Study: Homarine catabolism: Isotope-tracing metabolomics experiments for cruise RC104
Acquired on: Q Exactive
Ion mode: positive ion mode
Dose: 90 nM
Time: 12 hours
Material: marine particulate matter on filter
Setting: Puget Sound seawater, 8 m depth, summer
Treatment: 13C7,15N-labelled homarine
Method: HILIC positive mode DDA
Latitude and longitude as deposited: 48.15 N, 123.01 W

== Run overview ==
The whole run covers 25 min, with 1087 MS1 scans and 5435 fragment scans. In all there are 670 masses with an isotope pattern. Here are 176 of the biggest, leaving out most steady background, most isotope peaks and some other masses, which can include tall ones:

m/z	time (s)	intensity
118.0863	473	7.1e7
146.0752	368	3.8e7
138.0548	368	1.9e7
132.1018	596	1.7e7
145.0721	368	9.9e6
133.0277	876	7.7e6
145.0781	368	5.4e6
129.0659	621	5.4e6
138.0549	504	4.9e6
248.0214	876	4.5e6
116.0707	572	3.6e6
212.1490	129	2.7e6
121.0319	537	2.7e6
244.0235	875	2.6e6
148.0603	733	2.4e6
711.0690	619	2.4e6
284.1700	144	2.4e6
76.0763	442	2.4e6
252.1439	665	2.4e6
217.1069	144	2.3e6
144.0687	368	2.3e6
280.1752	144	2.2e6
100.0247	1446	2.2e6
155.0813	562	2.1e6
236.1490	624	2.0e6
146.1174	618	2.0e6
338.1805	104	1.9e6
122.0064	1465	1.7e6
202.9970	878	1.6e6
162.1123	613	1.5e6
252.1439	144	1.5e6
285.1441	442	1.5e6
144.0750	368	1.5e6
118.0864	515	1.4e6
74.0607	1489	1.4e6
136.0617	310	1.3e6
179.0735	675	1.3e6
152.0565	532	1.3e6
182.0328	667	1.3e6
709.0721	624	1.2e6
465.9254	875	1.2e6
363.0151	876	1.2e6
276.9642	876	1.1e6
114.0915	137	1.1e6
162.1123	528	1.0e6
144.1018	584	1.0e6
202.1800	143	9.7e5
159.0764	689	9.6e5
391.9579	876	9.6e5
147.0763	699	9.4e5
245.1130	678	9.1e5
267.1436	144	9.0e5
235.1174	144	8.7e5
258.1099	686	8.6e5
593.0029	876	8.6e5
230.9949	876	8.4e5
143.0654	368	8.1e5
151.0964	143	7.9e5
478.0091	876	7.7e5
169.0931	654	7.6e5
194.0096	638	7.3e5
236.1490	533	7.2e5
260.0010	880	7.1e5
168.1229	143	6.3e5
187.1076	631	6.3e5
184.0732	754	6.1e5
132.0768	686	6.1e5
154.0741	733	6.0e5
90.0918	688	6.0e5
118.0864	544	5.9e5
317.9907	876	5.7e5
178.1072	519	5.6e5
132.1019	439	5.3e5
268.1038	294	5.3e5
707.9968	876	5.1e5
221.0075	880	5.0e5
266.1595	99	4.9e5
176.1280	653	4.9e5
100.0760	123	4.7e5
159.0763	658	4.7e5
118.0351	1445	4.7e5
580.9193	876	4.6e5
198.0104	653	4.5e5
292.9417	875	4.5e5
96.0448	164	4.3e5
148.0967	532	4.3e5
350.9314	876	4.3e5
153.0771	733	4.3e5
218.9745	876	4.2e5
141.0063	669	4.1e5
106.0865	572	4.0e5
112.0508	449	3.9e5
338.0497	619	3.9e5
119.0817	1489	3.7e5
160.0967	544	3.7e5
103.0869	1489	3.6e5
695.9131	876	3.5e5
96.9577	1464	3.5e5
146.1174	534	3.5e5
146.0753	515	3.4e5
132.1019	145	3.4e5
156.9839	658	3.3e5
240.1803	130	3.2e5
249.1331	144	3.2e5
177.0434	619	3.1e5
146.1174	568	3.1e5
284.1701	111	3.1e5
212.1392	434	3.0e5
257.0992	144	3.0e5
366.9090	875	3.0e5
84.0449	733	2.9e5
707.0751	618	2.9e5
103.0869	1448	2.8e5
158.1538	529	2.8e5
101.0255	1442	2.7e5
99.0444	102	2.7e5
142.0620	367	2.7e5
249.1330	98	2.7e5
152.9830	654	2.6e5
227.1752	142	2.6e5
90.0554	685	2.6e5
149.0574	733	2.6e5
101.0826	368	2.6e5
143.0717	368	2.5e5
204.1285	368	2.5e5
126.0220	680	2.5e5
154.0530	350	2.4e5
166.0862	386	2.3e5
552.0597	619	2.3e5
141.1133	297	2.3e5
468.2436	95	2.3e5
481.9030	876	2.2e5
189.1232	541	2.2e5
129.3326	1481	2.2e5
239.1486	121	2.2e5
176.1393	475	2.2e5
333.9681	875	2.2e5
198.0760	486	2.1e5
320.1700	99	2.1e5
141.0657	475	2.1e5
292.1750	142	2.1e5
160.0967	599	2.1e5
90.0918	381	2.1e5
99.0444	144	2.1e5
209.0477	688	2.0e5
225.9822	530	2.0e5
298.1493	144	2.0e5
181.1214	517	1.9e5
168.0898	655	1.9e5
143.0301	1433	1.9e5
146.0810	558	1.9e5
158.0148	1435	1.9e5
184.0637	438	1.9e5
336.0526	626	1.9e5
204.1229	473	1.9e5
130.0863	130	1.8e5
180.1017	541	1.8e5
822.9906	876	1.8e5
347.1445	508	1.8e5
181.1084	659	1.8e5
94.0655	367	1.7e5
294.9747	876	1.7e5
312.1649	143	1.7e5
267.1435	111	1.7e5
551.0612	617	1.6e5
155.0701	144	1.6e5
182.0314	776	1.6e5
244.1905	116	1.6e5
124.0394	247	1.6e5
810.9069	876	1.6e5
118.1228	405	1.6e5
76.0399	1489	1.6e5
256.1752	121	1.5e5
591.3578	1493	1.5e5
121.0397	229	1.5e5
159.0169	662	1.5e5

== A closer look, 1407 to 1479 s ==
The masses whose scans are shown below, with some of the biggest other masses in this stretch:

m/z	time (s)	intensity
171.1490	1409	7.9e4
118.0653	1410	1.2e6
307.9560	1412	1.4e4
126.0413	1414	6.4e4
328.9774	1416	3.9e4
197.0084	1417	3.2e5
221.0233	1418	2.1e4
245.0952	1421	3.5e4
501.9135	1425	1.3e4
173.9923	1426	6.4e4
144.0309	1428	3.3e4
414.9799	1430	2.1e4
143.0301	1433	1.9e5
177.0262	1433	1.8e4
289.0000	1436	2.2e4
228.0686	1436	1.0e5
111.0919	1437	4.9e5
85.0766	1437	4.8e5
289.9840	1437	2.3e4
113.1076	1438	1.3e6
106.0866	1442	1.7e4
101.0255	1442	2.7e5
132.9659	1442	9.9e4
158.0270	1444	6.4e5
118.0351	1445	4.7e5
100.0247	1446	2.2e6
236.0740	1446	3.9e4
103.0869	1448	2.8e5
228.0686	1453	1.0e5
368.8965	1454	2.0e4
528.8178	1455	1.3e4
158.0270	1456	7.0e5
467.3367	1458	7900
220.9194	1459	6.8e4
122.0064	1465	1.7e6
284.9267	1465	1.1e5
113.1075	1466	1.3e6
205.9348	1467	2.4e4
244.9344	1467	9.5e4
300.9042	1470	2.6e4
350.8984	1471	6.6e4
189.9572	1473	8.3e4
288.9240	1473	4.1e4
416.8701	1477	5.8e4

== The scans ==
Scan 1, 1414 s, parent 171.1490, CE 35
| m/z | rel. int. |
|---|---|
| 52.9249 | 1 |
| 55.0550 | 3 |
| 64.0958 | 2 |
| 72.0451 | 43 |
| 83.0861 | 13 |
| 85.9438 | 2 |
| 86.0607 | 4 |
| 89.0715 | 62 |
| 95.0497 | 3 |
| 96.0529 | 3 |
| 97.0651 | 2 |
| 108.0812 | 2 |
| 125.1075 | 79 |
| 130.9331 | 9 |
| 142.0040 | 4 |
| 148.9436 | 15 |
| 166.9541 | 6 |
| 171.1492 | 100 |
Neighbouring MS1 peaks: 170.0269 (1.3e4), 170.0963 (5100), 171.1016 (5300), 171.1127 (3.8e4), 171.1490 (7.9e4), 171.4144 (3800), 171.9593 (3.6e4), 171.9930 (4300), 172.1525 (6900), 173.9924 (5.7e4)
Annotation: Ion formula C9H19N2O+; adduct and structure open. A better scan would help confirm this.
Fragment ions: m/z 171.1492 C9H19N2O+ (precursor); m/z 125.1075 C7H13N2+ loss of C2H6O; m/z 89.0715 C3H9N2O+ loss of C6H10; m/z 86.0607 C4H8NO+ loss of C5H11N; m/z 83.0861 C6H11+ loss of C3H8N2O; m/z 72.0451 C3H6NO+ loss of C6H13N

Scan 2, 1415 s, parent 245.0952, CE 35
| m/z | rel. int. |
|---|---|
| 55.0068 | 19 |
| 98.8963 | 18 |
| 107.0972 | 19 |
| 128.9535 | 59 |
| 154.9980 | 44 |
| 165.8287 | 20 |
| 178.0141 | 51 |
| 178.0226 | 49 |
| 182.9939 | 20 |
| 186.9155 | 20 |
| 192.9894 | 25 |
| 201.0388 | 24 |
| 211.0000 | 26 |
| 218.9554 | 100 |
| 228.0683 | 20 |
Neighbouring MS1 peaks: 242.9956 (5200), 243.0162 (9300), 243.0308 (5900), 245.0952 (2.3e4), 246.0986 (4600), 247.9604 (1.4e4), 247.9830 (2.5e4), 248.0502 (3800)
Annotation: Ion formula C10H17N2O3S+; adduct and structure open. Another ion of the same compound would help confirm this. Much of the strong signal is not assigned to this ion.

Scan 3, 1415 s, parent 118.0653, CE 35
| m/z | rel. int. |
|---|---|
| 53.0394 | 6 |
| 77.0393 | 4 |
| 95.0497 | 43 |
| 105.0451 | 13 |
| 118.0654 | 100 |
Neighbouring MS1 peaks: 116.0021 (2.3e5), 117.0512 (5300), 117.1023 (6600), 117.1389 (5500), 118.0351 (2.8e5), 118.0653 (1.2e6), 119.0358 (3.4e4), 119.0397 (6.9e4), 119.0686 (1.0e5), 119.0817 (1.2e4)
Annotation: Tentative composition C8H8N+.

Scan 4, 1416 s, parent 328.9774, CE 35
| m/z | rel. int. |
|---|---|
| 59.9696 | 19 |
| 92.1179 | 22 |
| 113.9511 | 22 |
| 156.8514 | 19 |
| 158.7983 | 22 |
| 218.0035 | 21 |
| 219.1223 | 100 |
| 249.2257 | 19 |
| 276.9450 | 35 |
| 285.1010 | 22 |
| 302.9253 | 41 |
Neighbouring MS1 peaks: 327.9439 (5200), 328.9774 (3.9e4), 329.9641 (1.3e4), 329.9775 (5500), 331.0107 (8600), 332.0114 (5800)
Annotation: Reads as inorganic or metal-containing ion. A better scan would help confirm this.

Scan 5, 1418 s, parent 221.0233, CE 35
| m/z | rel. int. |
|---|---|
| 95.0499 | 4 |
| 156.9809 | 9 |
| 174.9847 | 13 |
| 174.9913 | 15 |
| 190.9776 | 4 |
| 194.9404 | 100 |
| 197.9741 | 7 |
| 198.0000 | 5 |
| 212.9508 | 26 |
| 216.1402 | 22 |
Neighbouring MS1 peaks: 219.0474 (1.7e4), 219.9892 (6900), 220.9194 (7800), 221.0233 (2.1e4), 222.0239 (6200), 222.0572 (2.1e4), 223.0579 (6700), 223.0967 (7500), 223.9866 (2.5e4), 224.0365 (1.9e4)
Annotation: Reads as inorganic or metal-containing ion.

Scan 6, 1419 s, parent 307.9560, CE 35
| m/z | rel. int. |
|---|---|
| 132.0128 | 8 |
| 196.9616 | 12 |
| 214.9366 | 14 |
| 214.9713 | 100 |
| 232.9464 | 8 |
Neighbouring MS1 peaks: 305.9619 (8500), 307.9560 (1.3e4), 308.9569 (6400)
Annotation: Reads as inorganic or metal-containing ion.

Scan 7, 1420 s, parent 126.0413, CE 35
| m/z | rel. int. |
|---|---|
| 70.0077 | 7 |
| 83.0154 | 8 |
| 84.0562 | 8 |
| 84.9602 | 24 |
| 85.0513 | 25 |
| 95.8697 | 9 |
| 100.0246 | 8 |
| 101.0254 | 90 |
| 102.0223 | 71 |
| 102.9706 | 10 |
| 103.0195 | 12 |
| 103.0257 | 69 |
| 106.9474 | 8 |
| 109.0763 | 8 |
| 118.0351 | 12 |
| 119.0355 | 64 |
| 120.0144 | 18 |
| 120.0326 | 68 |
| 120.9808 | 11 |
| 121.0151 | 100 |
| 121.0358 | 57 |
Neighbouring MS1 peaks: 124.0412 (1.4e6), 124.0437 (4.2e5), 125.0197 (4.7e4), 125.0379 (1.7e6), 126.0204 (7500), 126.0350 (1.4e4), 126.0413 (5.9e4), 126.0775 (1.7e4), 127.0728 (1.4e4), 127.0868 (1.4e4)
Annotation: Formula: undetermined. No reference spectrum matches.

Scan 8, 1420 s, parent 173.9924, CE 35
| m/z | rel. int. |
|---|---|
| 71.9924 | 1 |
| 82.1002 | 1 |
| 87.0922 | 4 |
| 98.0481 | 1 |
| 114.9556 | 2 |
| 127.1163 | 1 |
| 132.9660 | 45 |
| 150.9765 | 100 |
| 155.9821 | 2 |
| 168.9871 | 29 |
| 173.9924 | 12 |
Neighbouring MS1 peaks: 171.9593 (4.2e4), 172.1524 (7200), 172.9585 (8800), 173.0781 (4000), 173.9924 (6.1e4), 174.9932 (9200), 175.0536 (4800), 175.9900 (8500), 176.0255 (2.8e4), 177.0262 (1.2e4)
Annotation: Reads as inorganic or metal-containing ion.

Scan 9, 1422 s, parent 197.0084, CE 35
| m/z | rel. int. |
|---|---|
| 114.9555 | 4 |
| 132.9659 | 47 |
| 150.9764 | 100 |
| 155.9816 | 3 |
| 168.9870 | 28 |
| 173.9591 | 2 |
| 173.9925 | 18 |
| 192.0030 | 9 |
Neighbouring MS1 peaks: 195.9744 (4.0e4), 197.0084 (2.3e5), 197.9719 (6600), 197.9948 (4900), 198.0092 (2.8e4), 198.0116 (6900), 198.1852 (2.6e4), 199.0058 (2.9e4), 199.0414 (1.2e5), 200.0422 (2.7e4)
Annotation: Reads as inorganic or metal-containing ion.

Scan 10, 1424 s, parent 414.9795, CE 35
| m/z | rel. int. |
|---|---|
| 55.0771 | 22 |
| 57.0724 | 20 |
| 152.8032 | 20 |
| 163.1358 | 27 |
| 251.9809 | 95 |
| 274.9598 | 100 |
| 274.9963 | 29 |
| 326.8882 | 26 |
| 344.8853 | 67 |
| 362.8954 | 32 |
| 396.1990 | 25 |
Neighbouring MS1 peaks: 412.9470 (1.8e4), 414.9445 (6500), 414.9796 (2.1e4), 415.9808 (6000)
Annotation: Reads as inorganic or metal-containing ion.

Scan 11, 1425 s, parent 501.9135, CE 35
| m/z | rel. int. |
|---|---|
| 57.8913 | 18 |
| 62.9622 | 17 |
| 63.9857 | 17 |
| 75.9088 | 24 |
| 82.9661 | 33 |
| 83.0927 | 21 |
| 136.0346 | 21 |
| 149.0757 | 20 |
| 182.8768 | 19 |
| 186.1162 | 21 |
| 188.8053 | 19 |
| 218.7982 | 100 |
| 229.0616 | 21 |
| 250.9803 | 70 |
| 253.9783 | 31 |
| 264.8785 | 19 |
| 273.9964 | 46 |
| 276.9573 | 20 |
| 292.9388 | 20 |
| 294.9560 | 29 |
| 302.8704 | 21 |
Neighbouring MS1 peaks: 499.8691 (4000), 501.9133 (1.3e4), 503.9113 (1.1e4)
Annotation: Reads as inorganic or metal-containing ion.

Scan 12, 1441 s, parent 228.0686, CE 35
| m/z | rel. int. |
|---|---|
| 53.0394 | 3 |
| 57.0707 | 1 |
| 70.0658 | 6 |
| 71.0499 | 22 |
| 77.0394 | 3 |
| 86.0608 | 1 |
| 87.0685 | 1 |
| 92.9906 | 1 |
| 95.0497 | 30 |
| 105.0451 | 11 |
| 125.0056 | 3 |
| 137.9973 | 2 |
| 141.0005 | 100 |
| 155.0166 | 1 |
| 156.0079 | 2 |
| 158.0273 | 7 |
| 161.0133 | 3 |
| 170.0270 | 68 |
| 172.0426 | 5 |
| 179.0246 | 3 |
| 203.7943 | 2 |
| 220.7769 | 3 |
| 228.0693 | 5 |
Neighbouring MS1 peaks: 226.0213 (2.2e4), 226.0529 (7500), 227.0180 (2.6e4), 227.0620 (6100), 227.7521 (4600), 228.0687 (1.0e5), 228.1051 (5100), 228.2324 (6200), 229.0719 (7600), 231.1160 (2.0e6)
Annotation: C10H14NO3S+; most likely C10H13NO3S as [M+H]+. No structure assigned. Likely class: Benzene and substituted derivatives.
Structure candidates for C10H13NO3S [M+H]+, most likely first: N-(3-oxobutyl)benzenesulfonamide, CC(=O)CCNS(=O)(=O)c1ccccc1, p=0.17; none of these, p=0.83
Fragment ions: m/z 228.0693 C10H14NO3S+ (precursor); m/z 172.0426 C7H10NO2S+ loss of C3H4O; m/z 170.0270 C7H8NO2S+ loss of C3H6O; m/z 158.0273 C6H8NO2S+ loss of C4H6O; m/z 141.0005 C6H5O2S+ loss of C4H9NO; m/z 95.0497 C6H7O+ loss of C4H7NO2S; m/z 71.0499 C4H7O+ loss of C6H7NO2S; m/z 70.0658 C4H8N+ loss of C6H6O3S

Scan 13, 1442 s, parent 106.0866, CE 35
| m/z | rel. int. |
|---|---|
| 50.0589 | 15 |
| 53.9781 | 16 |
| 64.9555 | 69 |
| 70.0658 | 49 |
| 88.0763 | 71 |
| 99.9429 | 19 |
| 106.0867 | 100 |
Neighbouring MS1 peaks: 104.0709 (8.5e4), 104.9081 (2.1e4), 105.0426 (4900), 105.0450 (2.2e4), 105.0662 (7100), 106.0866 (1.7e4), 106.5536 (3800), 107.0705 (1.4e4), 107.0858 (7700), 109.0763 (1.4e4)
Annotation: Ion formula C4H12NO2+; adduct and structure open. Another ion of the same compound would help confirm this.
Fragment ions: m/z 106.0867 C4H12NO2+ (precursor); m/z 88.0763 C4H10NO+ loss of H2O; m/z 70.0658 C4H8N+ loss of 2 H2O

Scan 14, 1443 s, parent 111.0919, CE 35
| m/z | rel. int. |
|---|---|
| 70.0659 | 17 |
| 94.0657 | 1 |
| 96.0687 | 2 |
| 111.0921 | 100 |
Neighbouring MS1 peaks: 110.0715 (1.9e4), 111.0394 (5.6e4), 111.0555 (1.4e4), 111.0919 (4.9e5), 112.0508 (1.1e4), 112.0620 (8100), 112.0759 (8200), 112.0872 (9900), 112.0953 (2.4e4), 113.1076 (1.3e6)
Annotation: Ion formula C6H11N2+; adduct and structure open.
Fragment ions: m/z 111.0921 C6H11N2+ (precursor); m/z 70.0659 C4H8N+ loss of C2H3N

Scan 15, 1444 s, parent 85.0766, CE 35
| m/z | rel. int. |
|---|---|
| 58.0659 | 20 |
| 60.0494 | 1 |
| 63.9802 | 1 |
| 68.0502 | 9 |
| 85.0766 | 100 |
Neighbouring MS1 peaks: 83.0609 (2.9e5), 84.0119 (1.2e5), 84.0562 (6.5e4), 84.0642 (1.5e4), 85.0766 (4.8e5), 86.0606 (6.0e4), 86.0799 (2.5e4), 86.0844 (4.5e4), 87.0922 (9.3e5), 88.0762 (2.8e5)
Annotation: Ion formula C4H9N2+; adduct and structure open.
Fragment ions: m/z 85.0766 C4H9N2+ (precursor); m/z 68.0502 C4H6N+ loss of NH3; m/z 58.0659 C3H8N+ loss of HCN

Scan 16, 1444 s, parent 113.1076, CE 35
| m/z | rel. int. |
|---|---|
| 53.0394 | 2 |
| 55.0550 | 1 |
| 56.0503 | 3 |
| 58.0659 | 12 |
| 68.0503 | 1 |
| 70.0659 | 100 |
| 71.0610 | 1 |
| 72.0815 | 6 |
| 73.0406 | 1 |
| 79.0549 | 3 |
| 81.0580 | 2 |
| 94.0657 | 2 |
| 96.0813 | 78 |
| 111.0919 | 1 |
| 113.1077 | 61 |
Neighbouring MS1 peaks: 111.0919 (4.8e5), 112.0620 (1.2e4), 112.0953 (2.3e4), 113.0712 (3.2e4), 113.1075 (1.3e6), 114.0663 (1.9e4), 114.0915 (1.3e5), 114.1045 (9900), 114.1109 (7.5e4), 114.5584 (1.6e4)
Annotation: C6H13N2+; most likely C6H12N2 as [M+H]+. No structure assigned.
Fragment ions: m/z 113.1077 C6H13N2+ (precursor); m/z 96.0813 C6H10N+ loss of NH3; m/z 72.0815 C4H10N+ loss of C2H3N; m/z 70.0659 C4H8N+ loss of C2H5N; m/z 58.0659 C3H8N+ loss of C3H5N

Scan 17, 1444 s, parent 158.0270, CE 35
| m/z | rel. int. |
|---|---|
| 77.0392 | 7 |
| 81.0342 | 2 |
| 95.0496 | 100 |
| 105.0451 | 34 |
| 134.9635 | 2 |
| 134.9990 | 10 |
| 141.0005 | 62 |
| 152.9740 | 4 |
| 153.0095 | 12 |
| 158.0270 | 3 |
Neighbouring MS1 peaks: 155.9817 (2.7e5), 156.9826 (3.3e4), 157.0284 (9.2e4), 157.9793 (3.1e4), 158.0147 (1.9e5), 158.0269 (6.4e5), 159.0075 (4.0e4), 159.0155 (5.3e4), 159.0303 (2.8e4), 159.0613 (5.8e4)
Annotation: [M+H]+, C6H7NO2S, N=S(=O)(O)c1ccccc1, Benzenesulfonamide [level 2].
Fragment ions: m/z 158.0270 C6H8NO2S+ (precursor); m/z 141.0005 C6H5O2S+ loss of NH3; m/z 95.0496 C6H7O+ loss of HNOS; m/z 81.0342 C5H5O+ loss of CH3NOS; m/z 77.0392 C6H5+ phenyl

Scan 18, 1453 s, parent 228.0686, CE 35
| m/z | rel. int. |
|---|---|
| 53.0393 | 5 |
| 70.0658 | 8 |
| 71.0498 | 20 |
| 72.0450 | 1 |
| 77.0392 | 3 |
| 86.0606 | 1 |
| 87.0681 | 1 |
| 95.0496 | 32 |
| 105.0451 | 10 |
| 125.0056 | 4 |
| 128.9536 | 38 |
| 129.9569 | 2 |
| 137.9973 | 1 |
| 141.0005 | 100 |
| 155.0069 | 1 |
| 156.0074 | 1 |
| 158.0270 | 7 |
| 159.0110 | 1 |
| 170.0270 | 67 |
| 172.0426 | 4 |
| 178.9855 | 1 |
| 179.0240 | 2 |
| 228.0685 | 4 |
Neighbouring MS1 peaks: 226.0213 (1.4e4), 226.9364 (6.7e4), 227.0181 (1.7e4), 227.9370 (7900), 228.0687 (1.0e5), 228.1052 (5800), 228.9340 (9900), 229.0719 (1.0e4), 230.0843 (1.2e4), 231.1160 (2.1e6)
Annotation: C10H14NO3S+; most likely C10H13NO3S as [M+H]+. No structure assigned. Likely class: Benzene and substituted derivatives.
Structure candidates for C10H13NO3S [M+H]+, most likely first: N-(3-oxobutyl)benzenesulfonamide, CC(=O)CCNS(=O)(=O)c1ccccc1, p=0.17; none of these, p=0.83
Fragment ions: m/z 228.0685 C10H14NO3S+ (precursor); m/z 172.0426 C7H10NO2S+ loss of C3H4O; m/z 170.0270 C7H8NO2S+ loss of C3H6O; m/z 158.0270 C6H8NO2S+ loss of C4H6O; m/z 141.0005 C6H5O2S+ loss of C4H9NO; m/z 95.0496 C6H7O+ loss of C4H7NO2S; m/z 71.0498 C4H7O+ loss of C6H7NO2S; m/z 70.0658 C4H8N+ loss of C6H6O3S; m/z 53.0393 C4H5+ loss of C6H9NO3S

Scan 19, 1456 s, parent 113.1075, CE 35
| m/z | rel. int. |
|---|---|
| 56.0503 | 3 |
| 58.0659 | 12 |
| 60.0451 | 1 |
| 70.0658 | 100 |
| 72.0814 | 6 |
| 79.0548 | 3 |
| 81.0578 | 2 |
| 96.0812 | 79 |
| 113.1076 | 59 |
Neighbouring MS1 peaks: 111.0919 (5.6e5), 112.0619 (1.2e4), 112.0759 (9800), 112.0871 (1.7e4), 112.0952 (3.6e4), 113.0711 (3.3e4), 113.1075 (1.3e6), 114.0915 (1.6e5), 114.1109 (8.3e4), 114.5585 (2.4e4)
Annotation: C6H13N2+; most likely C6H12N2 as [M+H]+. No structure assigned.
Fragment ions: m/z 113.1076 C6H13N2+ (precursor); m/z 96.0812 C6H10N+ loss of NH3; m/z 72.0814 C4H10N+ loss of C2H3N; m/z 70.0658 C4H8N+ loss of C2H5N; m/z 58.0659 C3H8N+ loss of C3H5N

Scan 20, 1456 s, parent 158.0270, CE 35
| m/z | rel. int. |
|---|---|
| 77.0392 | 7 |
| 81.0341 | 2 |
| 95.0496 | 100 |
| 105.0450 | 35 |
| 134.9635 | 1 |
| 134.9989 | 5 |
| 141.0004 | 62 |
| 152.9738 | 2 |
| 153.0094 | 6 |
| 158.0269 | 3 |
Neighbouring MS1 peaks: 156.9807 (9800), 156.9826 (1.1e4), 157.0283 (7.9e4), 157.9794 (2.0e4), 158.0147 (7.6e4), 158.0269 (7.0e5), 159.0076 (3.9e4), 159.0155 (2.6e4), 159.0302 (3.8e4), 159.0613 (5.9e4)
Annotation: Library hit: Benzenesulfonamide; C6H7NO2S; [M+H]+; N=S(=O)(O)c1ccccc1.
Fragment ions: m/z 158.0269 C6H8NO2S+ (precursor); m/z 141.0004 C6H5O2S+ loss of NH3; m/z 95.0496 C6H7O+ loss of HNOS; m/z 81.0341 C5H5O+ loss of CH3NOS; m/z 77.0392 C6H5+ phenyl

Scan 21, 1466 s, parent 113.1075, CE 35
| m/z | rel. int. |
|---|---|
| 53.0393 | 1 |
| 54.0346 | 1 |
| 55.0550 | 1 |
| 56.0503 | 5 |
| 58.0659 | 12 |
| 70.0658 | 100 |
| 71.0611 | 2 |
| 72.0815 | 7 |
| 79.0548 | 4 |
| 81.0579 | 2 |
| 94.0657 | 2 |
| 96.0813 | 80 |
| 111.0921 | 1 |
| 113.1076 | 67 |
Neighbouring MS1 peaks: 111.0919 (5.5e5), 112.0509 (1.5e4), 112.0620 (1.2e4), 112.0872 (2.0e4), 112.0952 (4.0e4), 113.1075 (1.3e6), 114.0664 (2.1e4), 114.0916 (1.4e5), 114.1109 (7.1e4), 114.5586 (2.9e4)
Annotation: C6H13N2+; most likely C6H12N2 as [M+H]+. No structure assigned.
Fragment ions: m/z 113.1076 C6H13N2+ (precursor); m/z 96.0813 C6H10N+ loss of NH3; m/z 72.0815 C4H10N+ loss of C2H3N; m/z 70.0658 C4H8N+ loss of C2H5N; m/z 58.0659 C3H8N+ loss of C3H5N; m/z 56.0503 C3H6N+ loss of C3H7N

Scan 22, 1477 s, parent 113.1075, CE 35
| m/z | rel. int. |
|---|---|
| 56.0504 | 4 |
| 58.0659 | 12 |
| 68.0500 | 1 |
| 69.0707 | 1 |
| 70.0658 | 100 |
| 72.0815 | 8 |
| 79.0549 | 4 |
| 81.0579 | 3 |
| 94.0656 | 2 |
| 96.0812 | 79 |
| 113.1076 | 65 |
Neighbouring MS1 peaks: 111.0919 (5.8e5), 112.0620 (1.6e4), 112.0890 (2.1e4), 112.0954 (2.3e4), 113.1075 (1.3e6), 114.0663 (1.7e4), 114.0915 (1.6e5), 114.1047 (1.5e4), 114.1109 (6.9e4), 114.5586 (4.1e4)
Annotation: C6H13N2+; most likely C6H12N2 as [M+H]+. No structure assigned.
Fragment ions: m/z 113.1076 C6H13N2+ (precursor); m/z 96.0812 C6H10N+ loss of NH3; m/z 72.0815 C4H10N+ loss of C2H3N; m/z 70.0658 C4H8N+ loss of C2H5N; m/z 58.0659 C3H8N+ loss of C3H5N

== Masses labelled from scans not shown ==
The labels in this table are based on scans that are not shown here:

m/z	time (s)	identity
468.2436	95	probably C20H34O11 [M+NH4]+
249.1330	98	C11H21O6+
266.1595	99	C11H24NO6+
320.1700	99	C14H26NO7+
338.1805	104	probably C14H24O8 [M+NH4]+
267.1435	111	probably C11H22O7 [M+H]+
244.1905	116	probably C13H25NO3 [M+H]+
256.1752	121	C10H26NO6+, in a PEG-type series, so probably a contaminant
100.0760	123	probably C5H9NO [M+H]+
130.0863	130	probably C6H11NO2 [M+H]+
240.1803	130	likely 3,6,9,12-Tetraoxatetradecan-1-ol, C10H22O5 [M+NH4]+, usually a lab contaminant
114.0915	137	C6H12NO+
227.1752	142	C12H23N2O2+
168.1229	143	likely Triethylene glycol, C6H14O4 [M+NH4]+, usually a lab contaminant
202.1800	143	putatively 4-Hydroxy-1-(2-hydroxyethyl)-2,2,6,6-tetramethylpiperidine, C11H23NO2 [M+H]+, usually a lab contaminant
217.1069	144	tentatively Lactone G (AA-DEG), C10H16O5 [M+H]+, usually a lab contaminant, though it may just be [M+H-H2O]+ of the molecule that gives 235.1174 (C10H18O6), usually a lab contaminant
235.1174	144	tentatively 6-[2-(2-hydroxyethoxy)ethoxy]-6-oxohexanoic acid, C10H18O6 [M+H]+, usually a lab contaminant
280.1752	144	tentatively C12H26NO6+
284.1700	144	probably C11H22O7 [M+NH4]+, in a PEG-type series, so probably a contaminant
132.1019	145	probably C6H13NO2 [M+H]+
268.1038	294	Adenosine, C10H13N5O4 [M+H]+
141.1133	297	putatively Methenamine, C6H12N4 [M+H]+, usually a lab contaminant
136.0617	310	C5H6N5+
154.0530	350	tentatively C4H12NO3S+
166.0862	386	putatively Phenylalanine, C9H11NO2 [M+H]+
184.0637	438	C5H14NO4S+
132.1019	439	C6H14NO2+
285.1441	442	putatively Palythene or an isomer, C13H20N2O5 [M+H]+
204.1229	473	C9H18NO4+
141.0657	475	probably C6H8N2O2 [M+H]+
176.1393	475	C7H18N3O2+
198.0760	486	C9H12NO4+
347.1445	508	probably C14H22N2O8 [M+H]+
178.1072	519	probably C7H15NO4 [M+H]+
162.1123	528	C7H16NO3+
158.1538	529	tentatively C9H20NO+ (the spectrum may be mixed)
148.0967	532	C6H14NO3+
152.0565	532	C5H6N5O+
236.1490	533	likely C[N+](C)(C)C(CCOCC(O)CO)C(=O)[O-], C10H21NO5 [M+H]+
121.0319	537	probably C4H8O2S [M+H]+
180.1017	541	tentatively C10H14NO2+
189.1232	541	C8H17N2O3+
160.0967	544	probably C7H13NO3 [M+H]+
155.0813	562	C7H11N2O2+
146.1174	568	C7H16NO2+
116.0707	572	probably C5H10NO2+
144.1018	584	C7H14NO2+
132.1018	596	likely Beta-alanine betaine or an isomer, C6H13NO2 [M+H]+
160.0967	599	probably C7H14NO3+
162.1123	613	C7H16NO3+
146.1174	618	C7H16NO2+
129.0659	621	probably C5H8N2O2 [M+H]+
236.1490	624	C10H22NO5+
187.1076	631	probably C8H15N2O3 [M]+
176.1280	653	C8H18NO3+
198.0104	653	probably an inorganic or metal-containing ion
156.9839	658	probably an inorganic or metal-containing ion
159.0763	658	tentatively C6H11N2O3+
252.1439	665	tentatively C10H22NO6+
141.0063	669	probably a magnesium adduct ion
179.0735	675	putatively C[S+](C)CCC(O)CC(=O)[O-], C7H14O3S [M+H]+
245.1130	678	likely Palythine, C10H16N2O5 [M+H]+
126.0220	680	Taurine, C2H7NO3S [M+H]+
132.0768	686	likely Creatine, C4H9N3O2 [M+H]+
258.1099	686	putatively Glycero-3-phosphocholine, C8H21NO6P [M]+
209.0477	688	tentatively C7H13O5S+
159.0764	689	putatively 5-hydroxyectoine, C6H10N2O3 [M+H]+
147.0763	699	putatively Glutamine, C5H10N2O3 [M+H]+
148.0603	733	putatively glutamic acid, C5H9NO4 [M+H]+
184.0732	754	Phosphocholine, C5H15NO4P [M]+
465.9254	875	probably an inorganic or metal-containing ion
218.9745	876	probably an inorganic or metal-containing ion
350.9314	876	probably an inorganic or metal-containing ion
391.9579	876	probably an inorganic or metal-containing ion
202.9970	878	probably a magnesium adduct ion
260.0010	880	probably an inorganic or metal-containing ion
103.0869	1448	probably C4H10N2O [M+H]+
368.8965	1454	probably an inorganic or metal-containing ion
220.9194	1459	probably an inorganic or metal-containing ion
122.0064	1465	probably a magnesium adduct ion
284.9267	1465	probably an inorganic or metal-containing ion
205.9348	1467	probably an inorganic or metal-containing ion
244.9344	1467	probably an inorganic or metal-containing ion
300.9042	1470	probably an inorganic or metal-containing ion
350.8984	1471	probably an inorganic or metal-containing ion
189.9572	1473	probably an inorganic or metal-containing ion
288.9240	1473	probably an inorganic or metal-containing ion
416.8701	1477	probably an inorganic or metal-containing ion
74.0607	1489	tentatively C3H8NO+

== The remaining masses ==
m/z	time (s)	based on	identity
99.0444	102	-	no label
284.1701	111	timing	probably [M+NH4]+ of the molecule that gives 267.1435 (C11H22O7)
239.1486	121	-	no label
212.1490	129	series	probably an ethoxylated polymer, one of a series 44.026 Da apart in neutral mass
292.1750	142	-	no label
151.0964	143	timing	probably [M+H]+ of the molecule that gives 168.1229 (likely Triethylene glycol), usually a lab contaminant
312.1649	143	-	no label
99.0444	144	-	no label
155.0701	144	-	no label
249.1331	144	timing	probably [M+H-H2O]+ of the molecule that gives 284.1700 (C11H22O7), in a PEG-type series, so probably a contaminant
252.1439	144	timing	probably [M+NH4]+ of the molecule that gives 235.1174 (C10H18O6), usually a lab contaminant
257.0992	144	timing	probably [M+Na]+ of the molecule that gives 235.1174 (C10H18O6), usually a lab contaminant
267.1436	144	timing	probably [M+H]+ of the molecule that gives 284.1700 (C11H22O7), in a PEG-type series, so probably a contaminant
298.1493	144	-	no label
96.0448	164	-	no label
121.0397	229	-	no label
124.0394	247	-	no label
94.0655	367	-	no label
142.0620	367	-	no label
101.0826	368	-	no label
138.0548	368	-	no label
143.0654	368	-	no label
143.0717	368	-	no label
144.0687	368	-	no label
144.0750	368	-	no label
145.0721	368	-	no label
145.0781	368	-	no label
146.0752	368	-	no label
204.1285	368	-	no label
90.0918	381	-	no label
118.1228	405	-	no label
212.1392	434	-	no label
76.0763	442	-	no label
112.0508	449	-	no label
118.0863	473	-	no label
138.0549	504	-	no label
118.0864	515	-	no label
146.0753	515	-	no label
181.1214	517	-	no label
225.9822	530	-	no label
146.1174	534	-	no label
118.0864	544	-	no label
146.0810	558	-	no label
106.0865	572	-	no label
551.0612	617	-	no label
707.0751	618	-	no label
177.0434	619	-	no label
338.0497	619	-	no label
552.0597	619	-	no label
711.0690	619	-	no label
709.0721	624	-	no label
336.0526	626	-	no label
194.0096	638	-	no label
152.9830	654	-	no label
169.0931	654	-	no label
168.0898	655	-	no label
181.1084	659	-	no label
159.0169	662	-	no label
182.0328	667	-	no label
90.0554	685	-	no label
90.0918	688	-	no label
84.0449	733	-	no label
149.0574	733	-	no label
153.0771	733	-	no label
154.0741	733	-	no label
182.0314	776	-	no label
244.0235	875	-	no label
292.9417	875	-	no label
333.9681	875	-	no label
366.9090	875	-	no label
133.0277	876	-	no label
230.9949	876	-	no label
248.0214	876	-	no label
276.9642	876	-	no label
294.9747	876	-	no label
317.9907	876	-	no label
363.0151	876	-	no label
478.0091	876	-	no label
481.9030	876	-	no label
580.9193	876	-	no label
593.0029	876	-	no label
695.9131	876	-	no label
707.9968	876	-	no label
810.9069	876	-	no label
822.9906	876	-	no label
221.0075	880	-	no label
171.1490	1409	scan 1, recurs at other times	probably C9H19N2O+ (perhaps background, or a peak's tail)
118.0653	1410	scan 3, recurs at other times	tentatively C8H8N+ (perhaps background, or a peak's tail)
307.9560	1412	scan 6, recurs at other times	probably an inorganic or metal-containing ion (perhaps background, or a peak's tail)
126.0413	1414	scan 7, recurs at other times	no label (perhaps background, or a peak's tail)
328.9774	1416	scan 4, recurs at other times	probably an inorganic or metal-containing ion (perhaps background, or a peak's tail)
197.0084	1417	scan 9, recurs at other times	probably an inorganic or metal-containing ion (perhaps background, or a peak's tail)
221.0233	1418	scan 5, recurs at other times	probably an inorganic or metal-containing ion (perhaps background, or a peak's tail)
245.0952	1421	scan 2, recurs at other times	probably C10H17N2O3S+ (the spectrum may be mixed) (perhaps background, or a peak's tail)
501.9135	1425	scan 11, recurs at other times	probably an inorganic or metal-containing ion (perhaps background, or a peak's tail)
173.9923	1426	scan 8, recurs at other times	probably an inorganic or metal-containing ion (perhaps background, or a peak's tail)
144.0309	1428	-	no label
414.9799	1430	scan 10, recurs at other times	probably an inorganic or metal-containing ion (perhaps background, or a peak's tail)
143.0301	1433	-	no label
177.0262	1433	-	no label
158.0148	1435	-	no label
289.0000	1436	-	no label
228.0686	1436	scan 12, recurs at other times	probably C10H13NO3S [M+H]+ (perhaps background, or a peak's tail)
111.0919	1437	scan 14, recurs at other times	C6H11N2+ (perhaps background, or a peak's tail)
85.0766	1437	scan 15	C4H9N2+
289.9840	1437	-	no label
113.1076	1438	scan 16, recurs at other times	probably C6H12N2 [M+H]+ (perhaps background, or a peak's tail)
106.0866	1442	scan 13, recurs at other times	probably C4H12NO2+ (perhaps background, or a peak's tail)
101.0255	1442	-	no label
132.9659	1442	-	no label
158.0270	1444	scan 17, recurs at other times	putatively Benzenesulfonamide, C6H7NO2S [M+H]+ (perhaps background, or a peak's tail)
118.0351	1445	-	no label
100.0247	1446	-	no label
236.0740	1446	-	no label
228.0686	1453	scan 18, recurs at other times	probably C10H13NO3S [M+H]+ (perhaps background, or a peak's tail)
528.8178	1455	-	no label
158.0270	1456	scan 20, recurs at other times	putatively Benzenesulfonamide, C6H7NO2S [M+H]+ (perhaps background, or a peak's tail)
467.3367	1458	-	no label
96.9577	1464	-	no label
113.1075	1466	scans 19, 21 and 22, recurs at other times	probably C6H12N2 [M+H]+ (perhaps background, or a peak's tail)
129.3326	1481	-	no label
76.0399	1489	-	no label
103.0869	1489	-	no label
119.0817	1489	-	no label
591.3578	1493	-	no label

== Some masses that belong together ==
- At 111 s, 2 masses probably come from one molecule, C11H22O7: 267.1435 [M+H]+ and 284.1701 [M+NH4]+.
- At 143 s, 2 masses probably come from one molecule, likely Triethylene glycol (C6H14O4), usually a lab contaminant: 168.1229 [M+NH4]+ and 151.0964 [M+H]+.
- At 144 s, 3 masses probably come from one molecule, tentatively 6-[2-(2-hydroxyethoxy)ethoxy]-6-oxohexanoic acid (C10H18O6), usually a lab contaminant: 235.1174 [M+H]+, 257.0992 [M+Na]+ and 252.1439 [M+NH4]+.
- At 144 s, 3 masses probably come from one molecule, C11H22O7, in a PEG-type series, so probably a contaminant: 284.1700 [M+NH4]+, 267.1436 [M+H]+ and 249.1331 [M+H-H2O]+.